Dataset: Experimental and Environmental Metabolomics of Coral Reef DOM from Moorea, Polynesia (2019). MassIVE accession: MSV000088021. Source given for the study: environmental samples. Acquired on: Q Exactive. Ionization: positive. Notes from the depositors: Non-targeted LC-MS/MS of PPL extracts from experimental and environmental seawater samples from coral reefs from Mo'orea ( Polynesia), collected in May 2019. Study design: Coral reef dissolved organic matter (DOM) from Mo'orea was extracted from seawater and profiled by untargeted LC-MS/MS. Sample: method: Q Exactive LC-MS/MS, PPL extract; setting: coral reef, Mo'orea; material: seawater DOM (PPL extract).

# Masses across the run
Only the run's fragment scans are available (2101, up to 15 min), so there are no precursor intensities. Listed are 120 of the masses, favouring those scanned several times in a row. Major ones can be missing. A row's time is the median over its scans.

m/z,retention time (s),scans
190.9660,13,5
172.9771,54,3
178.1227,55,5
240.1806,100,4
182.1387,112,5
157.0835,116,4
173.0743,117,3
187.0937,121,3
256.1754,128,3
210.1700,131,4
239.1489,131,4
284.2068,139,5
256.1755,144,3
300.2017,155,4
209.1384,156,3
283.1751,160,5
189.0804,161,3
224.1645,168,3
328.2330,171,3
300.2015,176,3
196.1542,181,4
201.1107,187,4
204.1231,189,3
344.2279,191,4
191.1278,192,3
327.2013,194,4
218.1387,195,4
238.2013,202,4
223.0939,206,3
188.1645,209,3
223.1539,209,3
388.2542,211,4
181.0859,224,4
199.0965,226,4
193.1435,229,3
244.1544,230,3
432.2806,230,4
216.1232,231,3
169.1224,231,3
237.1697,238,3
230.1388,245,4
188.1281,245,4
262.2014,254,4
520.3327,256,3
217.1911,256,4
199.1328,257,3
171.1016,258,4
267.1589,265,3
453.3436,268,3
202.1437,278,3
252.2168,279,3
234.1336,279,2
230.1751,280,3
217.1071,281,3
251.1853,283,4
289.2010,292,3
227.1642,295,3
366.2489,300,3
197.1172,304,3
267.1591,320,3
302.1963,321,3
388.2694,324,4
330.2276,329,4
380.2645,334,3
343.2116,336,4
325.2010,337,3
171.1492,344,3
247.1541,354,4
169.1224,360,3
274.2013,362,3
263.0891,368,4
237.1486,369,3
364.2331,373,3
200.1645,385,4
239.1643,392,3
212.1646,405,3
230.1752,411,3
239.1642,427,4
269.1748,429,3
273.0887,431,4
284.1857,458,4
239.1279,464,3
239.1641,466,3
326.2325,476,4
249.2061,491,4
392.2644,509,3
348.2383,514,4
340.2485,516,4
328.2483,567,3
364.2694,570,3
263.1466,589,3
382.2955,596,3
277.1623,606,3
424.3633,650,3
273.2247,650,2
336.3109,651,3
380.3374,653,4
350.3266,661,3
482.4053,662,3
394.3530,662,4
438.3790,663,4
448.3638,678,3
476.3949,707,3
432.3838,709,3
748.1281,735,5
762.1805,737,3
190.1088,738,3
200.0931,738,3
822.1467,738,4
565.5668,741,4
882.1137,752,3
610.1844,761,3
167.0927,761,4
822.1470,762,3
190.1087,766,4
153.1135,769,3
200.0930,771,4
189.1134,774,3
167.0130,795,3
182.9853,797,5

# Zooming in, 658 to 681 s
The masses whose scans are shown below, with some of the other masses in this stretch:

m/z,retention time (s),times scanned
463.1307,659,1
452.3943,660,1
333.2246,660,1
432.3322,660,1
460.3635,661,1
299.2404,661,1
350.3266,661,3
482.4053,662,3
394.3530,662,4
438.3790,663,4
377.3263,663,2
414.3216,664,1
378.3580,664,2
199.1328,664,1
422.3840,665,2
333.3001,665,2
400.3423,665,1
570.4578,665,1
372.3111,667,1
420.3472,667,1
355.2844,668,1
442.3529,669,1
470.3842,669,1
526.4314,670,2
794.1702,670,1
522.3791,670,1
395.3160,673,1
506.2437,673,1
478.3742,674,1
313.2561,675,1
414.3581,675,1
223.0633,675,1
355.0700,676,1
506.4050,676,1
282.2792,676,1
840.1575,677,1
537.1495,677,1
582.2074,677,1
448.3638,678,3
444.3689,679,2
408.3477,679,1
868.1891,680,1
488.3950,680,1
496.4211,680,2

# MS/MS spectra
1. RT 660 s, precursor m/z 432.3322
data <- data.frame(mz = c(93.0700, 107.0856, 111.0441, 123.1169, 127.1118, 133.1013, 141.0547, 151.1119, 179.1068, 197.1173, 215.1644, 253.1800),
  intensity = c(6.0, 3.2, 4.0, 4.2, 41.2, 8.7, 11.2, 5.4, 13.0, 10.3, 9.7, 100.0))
Likely formula C23H42O6 ([M+NH4]+, ion C23H46NO6+). Some main peaks are unassigned, so the spectrum may be mixed.

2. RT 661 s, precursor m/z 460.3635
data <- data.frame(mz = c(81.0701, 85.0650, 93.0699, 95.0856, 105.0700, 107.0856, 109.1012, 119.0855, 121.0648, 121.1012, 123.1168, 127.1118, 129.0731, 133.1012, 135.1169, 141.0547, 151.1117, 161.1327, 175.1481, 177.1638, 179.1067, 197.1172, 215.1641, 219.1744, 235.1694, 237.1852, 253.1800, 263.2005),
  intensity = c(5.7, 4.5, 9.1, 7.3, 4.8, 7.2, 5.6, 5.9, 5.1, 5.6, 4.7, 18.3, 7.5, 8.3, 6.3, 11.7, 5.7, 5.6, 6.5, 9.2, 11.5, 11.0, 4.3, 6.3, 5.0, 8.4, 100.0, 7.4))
Likely formula C25H46O6 ([M+NH4]+, ion C25H50NO6+).
Peak formulas, by exact mass: 253.1800 C15H25O3+ | 237.1852 C15H25O2+ | 235.1694 C15H23O2+ | 219.1744 C15H23O+ | 215.1641 C12H23O3+ | 197.1172 C11H17O3+ | 179.1067 C11H15O2+ | 177.1638 C13H21+ | 175.1481 C13H19+ | 161.1327 C12H17+ | 151.1117 C10H15O+ | 141.0547 C7H9O3+ | 135.1169 C10H15+ | 133.1012 C10H13+ | 127.1118 C8H15O+ | 123.1168 C9H15+ | 121.0648 C8H9O+ | 119.0855 C9H11+ | 109.1012 C8H13+ | 107.0856 C8H11+ | 105.0700 C8H9+ | 95.0856 C7H11+ | 93.0699 C7H9+ | 85.0650 C5H9O+ | 81.0701 C6H9+

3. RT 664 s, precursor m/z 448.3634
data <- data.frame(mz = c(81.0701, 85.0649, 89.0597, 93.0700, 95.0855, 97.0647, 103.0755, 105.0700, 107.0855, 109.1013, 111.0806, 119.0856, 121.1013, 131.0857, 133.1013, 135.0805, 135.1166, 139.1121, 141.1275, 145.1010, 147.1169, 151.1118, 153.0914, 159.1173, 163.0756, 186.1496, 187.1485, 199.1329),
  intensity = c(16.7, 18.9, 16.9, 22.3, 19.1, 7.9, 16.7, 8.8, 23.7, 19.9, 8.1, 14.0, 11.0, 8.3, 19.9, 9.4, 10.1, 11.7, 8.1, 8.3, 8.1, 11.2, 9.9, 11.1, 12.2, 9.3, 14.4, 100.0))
Likely formula C24H46O6 ([M+NH4]+, ion C24H50NO6+). A better scan would help confirm this.
Peak formulas, by exact mass: 199.1329 C11H19O3+ | 187.1485 C14H19+ | 186.1496 C10H20NO2+ | 163.0756 C10H11O2+ | 159.1173 C12H15+ | 153.0914 C9H13O2+ | 151.1118 C10H15O+ | 147.1169 C11H15+ | 145.1010 C11H13+ | 141.1275 C9H17O+ | 139.1121 C9H15O+ | 135.1166 C10H15+ | 135.0805 C9H11O+ | 133.1013 C10H13+ | 131.0857 C10H11+ | 119.0856 C9H11+ | 111.0806 C7H11O+ | 109.1013 C8H13+ | 107.0855 C8H11+ | 105.0700 C8H9+ | 103.0755 C5H11O2+ | 97.0647 C6H9O+ | 95.0855 C7H11+ | 93.0700 C7H9+ | 85.0649 C5H9O+ | 81.0701 C6H9+

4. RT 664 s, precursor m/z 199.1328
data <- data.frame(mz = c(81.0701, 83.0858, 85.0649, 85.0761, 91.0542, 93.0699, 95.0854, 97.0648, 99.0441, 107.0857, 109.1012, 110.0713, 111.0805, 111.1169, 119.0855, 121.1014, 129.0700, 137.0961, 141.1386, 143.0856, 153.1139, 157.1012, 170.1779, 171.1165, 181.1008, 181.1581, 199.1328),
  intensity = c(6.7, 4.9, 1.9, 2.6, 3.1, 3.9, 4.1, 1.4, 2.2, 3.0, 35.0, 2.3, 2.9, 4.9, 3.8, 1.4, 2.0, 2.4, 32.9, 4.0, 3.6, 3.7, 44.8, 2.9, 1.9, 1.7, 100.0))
The ion is C11H19O3+.

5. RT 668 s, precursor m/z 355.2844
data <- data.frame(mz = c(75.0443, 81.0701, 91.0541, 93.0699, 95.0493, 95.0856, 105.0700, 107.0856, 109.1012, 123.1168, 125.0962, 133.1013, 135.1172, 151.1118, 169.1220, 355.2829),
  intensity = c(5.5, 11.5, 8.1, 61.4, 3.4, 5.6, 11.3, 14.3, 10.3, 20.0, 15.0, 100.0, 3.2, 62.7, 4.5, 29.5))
Likely formula C21H38O4 ([M+H]+, ion C21H39O4+).
Peak formulas, by exact mass: 355.2829 precursor | 169.1220 C10H17O2+ | 151.1118 C10H15O+ | 133.1013 C10H13+ | 125.0962 C8H13O+ | 123.1168 C9H15+ | 109.1012 C8H13+ | 107.0856 C8H11+ | 105.0700 C8H9+ | 95.0856 C7H11+ | 93.0699 C7H9+ | 91.0541 C7H7+ | 81.0701 C6H9+ | 75.0443 C3H7O2+

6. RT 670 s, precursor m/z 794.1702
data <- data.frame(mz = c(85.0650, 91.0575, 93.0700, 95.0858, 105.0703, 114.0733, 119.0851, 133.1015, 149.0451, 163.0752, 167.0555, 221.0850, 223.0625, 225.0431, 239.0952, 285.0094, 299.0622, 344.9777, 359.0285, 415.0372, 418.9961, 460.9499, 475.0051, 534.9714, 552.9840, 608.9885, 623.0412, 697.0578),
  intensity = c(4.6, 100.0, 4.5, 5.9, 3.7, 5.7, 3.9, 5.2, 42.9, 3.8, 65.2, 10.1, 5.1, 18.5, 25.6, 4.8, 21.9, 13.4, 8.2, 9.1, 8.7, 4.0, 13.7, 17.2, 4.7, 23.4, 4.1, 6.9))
Low-mass fragments fit 133.1015 C10H13+, 95.0858 C7H11+.

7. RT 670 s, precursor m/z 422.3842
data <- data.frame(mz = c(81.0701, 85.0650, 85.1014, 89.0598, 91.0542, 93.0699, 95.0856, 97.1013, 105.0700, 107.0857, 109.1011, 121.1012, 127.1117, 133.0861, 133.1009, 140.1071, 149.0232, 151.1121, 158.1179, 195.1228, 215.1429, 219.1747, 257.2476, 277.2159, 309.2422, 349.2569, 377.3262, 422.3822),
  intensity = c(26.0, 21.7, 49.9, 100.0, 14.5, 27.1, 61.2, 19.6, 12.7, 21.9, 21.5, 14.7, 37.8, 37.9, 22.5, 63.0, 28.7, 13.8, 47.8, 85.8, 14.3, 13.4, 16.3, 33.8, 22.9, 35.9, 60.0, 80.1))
Tentative composition C23H52NO5+.
Peak formulas, by exact mass: 422.3822 precursor | 377.3262 C21H45O5+ | 219.1747 C15H23O+ | 195.1228 C8H19O5+ | 158.1179 C8H16NO2+ | 151.1121 C10H15O+ | 133.1009 C10H13+ | 127.1117 C8H15O+ | 109.1011 C8H13+ | 107.0857 C8H11+ | 105.0700 C8H9+ | 97.1013 C7H13+ | 95.0856 C7H11+ | 93.0699 C7H9+ | 91.0542 C7H7+ | 85.1014 C6H13+ | 85.0650 C5H9O+ | 81.0701 C6H9+

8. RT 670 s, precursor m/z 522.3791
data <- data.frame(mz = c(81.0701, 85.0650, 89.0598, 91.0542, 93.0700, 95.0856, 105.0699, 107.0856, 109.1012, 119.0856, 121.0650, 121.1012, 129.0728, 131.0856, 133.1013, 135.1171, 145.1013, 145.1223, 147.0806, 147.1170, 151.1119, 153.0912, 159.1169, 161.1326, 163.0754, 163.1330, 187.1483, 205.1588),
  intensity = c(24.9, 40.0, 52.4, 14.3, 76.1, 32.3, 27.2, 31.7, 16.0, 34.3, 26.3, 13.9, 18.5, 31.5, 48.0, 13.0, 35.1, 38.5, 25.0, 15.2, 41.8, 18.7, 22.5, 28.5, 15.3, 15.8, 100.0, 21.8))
The ion is C30H52NO6+.
Peak formulas, by exact mass: 205.1588 C14H21O+ | 187.1483 C14H19+ | 163.1330 C8H19O3+ | 163.0754 C10H11O2+ | 161.1326 C12H17+ | 159.1169 C12H15+ | 153.0912 C9H13O2+ | 151.1119 C10H15O+ | 147.1170 C11H15+ | 147.0806 C10H11O+ | 145.1223 C8H17O2+ | 145.1013 C11H13+ | 135.1171 C10H15+ | 133.1013 C10H13+ | 131.0856 C10H11+ | 121.0650 C8H9O+ | 119.0856 C9H11+ | 109.1012 C8H13+ | 107.0856 C8H11+ | 105.0699 C8H9+ | 95.0856 C7H11+ | 93.0700 C7H9+ | 91.0542 C7H7+ | 85.0650 C5H9O+ | 81.0701 C6H9+

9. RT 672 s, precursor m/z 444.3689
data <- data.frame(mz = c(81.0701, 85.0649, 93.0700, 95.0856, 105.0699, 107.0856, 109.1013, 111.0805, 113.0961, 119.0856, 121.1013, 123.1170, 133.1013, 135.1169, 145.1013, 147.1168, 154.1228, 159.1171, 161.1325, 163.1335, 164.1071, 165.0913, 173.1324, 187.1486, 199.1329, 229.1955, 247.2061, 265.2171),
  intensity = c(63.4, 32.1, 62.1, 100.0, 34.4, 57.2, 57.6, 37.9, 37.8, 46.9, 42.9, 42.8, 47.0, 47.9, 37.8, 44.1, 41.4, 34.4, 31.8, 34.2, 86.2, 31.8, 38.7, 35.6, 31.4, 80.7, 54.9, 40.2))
Tentative composition C25H50NO5+. A better scan would help confirm this.
Peak formulas, by exact mass: 229.1955 C17H25+ | 199.1329 C11H19O3+ | 187.1486 C14H19+ | 173.1324 C13H17+ | 165.0913 C10H13O2+ | 164.1071 C10H14NO+ | 163.1335 C8H19O3+ | 161.1325 C12H17+ | 159.1171 C12H15+ | 154.1228 C9H16NO+ | 147.1168 C11H15+ | 145.1013 C11H13+ | 135.1169 C10H15+ | 133.1013 C10H13+ | 123.1170 C9H15+ | 119.0856 C9H11+ | 113.0961 C7H13O+ | 111.0805 C7H11O+ | 109.1013 C8H13+ | 107.0856 C8H11+ | 105.0699 C8H9+ | 95.0856 C7H11+ | 93.0700 C7H9+ | 85.0649 C5H9O+ | 81.0701 C6H9+

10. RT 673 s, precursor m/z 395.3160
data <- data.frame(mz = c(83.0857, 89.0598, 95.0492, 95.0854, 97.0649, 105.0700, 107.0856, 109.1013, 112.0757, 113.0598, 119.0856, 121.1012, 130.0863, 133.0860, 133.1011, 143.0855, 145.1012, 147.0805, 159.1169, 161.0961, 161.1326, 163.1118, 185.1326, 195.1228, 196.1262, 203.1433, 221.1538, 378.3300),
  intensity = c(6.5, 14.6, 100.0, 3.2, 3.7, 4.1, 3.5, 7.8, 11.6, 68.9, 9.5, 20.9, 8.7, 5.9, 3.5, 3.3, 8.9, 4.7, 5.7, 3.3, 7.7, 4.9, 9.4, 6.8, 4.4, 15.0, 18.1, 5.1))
Likely formula C24H42O4 ([M+H]+, ion C24H43O4+).
Peak formulas, by exact mass: 221.1538 C14H21O2+ | 203.1433 C14H19O+ | 185.1326 C14H17+ | 163.1118 C11H15O+ | 161.1326 C12H17+ | 159.1169 C12H15+ | 147.0805 C10H11O+ | 145.1012 C11H13+ | 119.0856 C9H11+ | 113.0598 C6H9O2+ | 109.1013 C8H13+ | 105.0700 C8H9+ | 95.0492 C6H7O+ | 83.0857 C6H11+

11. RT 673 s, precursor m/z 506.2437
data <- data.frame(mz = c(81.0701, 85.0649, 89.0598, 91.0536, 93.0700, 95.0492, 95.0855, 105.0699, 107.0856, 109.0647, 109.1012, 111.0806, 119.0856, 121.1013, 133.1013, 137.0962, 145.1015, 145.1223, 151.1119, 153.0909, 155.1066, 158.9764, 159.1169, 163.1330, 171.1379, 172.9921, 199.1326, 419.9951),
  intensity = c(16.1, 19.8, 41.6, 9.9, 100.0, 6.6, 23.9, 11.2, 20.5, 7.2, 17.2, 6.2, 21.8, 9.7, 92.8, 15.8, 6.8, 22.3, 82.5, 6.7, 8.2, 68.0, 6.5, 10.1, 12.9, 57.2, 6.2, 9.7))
Low-mass fragments fit 171.1379 C10H19O2+, 163.1330 C8H19O3+, 159.1169 C12H15+, 155.1066 C9H15O2+, 151.1119 C10H15O+, 145.1223 C8H17O2+, 145.1015 C11H13+, 137.0962 C9H13O+, 133.1013 C10H13+, 119.0856 C9H11+, 111.0806 C7H11O+, 109.1012 C8H13+, 109.0647 C7H9O+, 107.0856 C8H11+, 105.0699 C8H9+, 95.0855 C7H11+, 95.0492 C6H7O+, 93.0700 C7H9+, 89.0598 C4H9O2+, 85.0649 C5H9O+, 81.0701 C6H9+. Often a marker: 89.0598 (polyethylene glycol unit); isomers are possible. Candidate ion formulas, none certain: C23H42NO7P2+ 0.18.

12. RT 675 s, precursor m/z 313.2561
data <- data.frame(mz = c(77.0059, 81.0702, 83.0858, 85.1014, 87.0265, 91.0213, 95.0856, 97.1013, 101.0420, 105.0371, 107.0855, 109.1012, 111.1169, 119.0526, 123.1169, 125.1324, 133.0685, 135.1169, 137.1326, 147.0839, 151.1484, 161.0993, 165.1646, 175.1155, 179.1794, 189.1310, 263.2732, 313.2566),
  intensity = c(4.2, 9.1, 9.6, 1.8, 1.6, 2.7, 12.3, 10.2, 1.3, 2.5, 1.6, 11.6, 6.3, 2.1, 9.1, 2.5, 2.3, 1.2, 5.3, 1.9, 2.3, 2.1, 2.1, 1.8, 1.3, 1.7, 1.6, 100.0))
Tentative composition C19H37OS+.
Peak formulas, by exact mass: 313.2566 precursor | 263.2732 C19H35+ | 189.1310 C10H21OS+ | 179.1794 C13H23+ | 175.1155 C9H19OS+ | 165.1646 C12H21+ | 161.0993 C8H17OS+ | 151.1484 C11H19+ | 147.0839 C7H15OS+ | 137.1326 C10H17+ | 135.1169 C10H15+ | 133.0685 C6H13OS+ | 125.1324 C9H17+ | 123.1169 C9H15+ | 119.0526 C5H11OS+ | 111.1169 C8H15+ | 109.1012 C8H13+ | 107.0855 C8H11+ | 105.0371 C4H9OS+ | 101.0420 C5H9S+ | 97.1013 C7H13+ | 95.0856 C7H11+ | 91.0213 C3H7OS+ | 87.0265 C4H7S+ | 85.1014 C6H13+ | 83.0858 C6H11+ | 81.0702 C6H9+ | 77.0059 C2H5OS+

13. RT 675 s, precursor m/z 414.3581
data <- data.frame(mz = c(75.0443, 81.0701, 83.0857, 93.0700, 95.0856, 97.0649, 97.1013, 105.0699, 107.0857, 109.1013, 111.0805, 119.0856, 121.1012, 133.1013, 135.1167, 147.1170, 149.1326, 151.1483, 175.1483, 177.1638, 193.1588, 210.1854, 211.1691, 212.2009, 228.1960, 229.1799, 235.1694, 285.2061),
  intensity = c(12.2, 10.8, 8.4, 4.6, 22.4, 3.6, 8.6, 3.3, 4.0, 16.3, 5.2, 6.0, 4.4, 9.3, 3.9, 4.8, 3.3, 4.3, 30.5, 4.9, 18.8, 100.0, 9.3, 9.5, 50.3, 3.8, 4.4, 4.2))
Tentative composition C24H48NO4+.
Peak formulas, by exact mass: 285.2061 C16H29O4+ | 228.1960 C13H26NO2+ | 212.2009 C13H26NO+ | 211.1691 C13H23O2+ | 210.1854 C13H24NO+ | 193.1588 C13H21O+ | 177.1638 C13H21+ | 175.1483 C13H19+ | 151.1483 C11H19+ | 147.1170 C11H15+ | 133.1013 C10H13+ | 119.0856 C9H11+ | 111.0805 C7H11O+ | 109.1013 C8H13+ | 107.0857 C8H11+ | 97.1013 C7H13+ | 95.0856 C7H11+ | 93.0700 C7H9+ | 83.0857 C6H11+ | 81.0701 C6H9+ | 75.0443 C3H7O2+

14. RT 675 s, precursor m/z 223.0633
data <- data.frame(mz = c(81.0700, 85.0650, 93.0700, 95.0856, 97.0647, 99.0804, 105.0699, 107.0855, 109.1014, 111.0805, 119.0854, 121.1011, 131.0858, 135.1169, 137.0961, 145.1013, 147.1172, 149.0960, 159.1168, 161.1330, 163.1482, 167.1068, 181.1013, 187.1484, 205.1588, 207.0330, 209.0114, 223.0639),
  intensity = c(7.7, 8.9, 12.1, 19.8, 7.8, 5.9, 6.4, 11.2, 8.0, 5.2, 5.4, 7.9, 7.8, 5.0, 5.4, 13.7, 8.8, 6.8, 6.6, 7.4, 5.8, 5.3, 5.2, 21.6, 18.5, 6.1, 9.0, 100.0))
Low-mass fragments fit 131.0858 C10H11+, 119.0854 C9H11+, 111.0805 C7H11O+, 107.0855 C8H11+, 105.0699 C8H9+, 99.0804 C6H11O+, 97.0647 C6H9O+, 95.0856 C7H11+, 93.0700 C7H9+, 85.0650 C5H9O+, 81.0700 C6H9+.

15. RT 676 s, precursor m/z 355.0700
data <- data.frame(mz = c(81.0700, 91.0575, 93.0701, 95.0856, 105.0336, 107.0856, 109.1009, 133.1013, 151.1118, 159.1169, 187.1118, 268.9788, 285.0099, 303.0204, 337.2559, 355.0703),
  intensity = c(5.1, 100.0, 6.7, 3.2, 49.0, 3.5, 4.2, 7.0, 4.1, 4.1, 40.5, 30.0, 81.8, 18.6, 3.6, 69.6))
Low-mass fragments fit 133.1013 C10H13+, 93.0701 C7H9+, 81.0700 C6H9+.

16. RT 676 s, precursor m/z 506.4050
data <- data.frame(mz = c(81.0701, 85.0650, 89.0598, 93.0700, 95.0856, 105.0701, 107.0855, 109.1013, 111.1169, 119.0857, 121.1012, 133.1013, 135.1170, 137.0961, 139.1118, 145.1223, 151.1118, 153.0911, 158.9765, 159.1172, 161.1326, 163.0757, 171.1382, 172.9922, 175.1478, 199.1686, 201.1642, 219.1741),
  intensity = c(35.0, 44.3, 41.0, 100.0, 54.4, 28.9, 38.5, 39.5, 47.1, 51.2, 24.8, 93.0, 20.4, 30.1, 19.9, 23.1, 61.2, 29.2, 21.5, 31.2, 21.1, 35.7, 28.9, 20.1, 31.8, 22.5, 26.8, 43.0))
Tentative composition C27H56NO7+. This ion alone may not settle the call.
Peak formulas, by exact mass: 219.1741 C15H23O+ | 201.1642 C15H21+ | 199.1686 C12H23O2+ | 175.1478 C13H19+ | 171.1382 C10H19O2+ | 163.0757 C10H11O2+ | 161.1326 C12H17+ | 159.1172 C12H15+ | 153.0911 C9H13O2+ | 151.1118 C10H15O+ | 145.1223 C8H17O2+ | 139.1118 C9H15O+ | 137.0961 C9H13O+ | 135.1170 C10H15+ | 133.1013 C10H13+ | 119.0857 C9H11+ | 111.1169 C8H15+ | 109.1013 C8H13+ | 107.0855 C8H11+ | 105.0701 C8H9+ | 95.0856 C7H11+ | 93.0700 C7H9+ | 85.0650 C5H9O+ | 81.0701 C6H9+

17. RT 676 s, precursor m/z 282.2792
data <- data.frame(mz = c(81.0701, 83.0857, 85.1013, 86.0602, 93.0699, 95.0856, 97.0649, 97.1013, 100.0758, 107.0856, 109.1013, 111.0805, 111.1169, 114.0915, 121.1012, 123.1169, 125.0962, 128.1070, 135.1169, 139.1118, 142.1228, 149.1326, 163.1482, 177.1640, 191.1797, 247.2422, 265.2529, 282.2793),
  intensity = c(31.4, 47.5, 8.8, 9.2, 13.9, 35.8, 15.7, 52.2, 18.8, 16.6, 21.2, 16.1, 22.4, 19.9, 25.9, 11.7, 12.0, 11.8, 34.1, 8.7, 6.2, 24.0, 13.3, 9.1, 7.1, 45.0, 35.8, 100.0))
The ion is C18H36NO+.
Peak formulas, by exact mass: 282.2793 precursor | 265.2529 C18H33O+ | 247.2422 C18H31+ | 149.1326 C11H17+ | 142.1228 C8H16NO+ | 139.1118 C9H15O+ | 135.1169 C10H15+ | 128.1070 C7H14NO+ | 125.0962 C8H13O+ | 123.1169 C9H15+ | 114.0915 C6H12NO+ | 111.1169 C8H15+ | 111.0805 C7H11O+ | 109.1013 C8H13+ | 107.0856 C8H11+ | 100.0758 C5H10NO+ | 97.1013 C7H13+ | 97.0649 C6H9O+ | 95.0856 C7H11+ | 93.0699 C7H9+ | 86.0602 C4H8NO+ | 85.1013 C6H13+ | 83.0857 C6H11+ | 81.0701 C6H9+

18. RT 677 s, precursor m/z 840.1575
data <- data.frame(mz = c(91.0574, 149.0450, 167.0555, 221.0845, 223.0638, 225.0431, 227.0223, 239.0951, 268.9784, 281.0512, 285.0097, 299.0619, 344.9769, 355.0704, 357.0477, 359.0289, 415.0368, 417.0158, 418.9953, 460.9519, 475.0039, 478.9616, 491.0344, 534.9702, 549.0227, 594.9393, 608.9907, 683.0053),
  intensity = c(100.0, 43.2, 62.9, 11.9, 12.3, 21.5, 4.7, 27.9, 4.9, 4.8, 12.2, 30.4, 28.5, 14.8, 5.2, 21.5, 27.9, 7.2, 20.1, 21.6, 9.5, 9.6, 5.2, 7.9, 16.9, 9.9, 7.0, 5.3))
Reads as siloxane background ion.

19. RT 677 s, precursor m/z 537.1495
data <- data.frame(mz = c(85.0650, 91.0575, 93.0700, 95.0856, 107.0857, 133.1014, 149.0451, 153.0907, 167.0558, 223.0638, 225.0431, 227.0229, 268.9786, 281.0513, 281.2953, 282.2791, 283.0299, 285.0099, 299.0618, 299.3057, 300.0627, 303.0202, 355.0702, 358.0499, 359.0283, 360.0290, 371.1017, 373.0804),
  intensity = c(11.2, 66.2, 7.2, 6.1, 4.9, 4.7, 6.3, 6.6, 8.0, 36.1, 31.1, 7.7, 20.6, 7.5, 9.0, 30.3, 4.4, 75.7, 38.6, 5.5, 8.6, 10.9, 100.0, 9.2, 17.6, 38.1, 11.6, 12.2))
Reads as siloxane background ion.

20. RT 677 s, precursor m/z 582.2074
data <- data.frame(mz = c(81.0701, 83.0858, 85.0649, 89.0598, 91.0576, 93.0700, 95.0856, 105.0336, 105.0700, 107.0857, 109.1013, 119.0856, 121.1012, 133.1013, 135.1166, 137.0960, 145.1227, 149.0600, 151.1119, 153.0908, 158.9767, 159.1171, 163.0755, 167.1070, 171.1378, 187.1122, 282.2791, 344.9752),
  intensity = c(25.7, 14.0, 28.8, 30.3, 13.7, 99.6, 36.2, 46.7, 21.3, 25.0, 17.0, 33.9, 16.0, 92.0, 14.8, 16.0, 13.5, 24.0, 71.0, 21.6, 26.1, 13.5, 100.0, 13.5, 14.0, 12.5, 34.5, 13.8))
Reads as siloxane background ion. A better scan would help confirm this.

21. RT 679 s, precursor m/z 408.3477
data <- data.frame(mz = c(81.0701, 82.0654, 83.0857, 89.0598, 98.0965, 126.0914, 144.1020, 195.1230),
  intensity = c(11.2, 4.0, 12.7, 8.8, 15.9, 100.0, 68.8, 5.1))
Likely formula C25H45NO3 ([M+H]+, ion C25H46NO3+).
Peak formulas, by exact mass: 144.1020 C7H14NO2+ | 126.0914 C7H12NO+ | 98.0965 C6H12N+ | 83.0857 C6H11+ | 81.0701 C6H9+

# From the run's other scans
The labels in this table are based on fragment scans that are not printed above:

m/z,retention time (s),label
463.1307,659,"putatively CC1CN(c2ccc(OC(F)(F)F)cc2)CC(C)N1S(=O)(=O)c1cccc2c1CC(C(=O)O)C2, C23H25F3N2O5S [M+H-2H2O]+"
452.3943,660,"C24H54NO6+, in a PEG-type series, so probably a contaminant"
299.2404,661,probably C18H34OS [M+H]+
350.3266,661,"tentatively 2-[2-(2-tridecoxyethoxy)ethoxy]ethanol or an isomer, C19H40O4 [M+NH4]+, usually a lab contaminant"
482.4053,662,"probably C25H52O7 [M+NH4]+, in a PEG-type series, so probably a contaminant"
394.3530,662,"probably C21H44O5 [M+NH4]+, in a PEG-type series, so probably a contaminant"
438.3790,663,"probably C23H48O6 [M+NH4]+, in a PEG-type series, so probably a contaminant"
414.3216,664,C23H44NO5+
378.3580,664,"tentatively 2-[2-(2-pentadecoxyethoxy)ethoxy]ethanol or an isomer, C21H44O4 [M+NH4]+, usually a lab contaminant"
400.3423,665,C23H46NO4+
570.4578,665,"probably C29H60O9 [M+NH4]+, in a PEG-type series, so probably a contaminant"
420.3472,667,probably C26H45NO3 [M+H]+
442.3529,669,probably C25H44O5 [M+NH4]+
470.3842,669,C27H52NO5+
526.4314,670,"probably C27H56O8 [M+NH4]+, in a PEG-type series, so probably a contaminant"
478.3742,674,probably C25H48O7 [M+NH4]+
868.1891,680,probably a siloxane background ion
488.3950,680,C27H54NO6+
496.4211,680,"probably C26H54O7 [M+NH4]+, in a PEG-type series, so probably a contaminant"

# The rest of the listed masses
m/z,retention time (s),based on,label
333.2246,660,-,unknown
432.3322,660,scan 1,probably C23H42O6 [M+NH4]+ (the spectrum may be mixed)
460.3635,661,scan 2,probably C25H46O6 [M+NH4]+
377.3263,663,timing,"probably [M+H]+ of the molecule that gives 394.3530 (C21H44O5), in a PEG-type series, so probably a contaminant"
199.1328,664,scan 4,probably C11H19O3+
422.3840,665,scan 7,tentatively C23H52NO5+
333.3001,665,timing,"probably [M+H]+ of the molecule that gives 350.3266 (tentatively 2-[2-(2-tridecoxyethoxy)ethoxy]ethanol or an isomer), usually a lab contaminant"
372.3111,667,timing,probably [M+NH4]+ of the molecule that gives 355.2844 (C21H38O4)
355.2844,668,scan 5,probably C21H38O4 [M+H]+
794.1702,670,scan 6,unknown
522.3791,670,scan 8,C30H52NO6+
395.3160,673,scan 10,probably C24H42O4 [M+H]+
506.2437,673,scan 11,unknown
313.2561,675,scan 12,tentatively C19H37OS+
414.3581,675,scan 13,tentatively C24H48NO4+
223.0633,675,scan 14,unknown
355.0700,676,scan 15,unknown
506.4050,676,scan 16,tentatively C27H56NO7+
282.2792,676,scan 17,C18H36NO+
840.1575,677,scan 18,probably a siloxane background ion
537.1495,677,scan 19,probably a siloxane background ion
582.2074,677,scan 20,probably a siloxane background ion
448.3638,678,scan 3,probably C24H46O6 [M+NH4]+
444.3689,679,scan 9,tentatively C25H50NO5+
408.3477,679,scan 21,probably C25H45NO3 [M+H]+

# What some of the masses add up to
- At 661 s, 2 masses probably come from one molecule, tentatively 2-[2-(2-tridecoxyethoxy)ethoxy]ethanol or an isomer (C19H40O4), usually a lab contaminant: 350.3266 [M+NH4]+ and 333.3001 [M+H]+.
- At 662 s, 2 masses probably come from one molecule, C21H44O5, in a PEG-type series, so probably a contaminant: 394.3530 [M+NH4]+ and 377.3263 [M+H]+.
- At 668 s, 2 masses probably come from one molecule, C21H38O4: 355.2844 [M+H]+ and 372.3111 [M+NH4]+.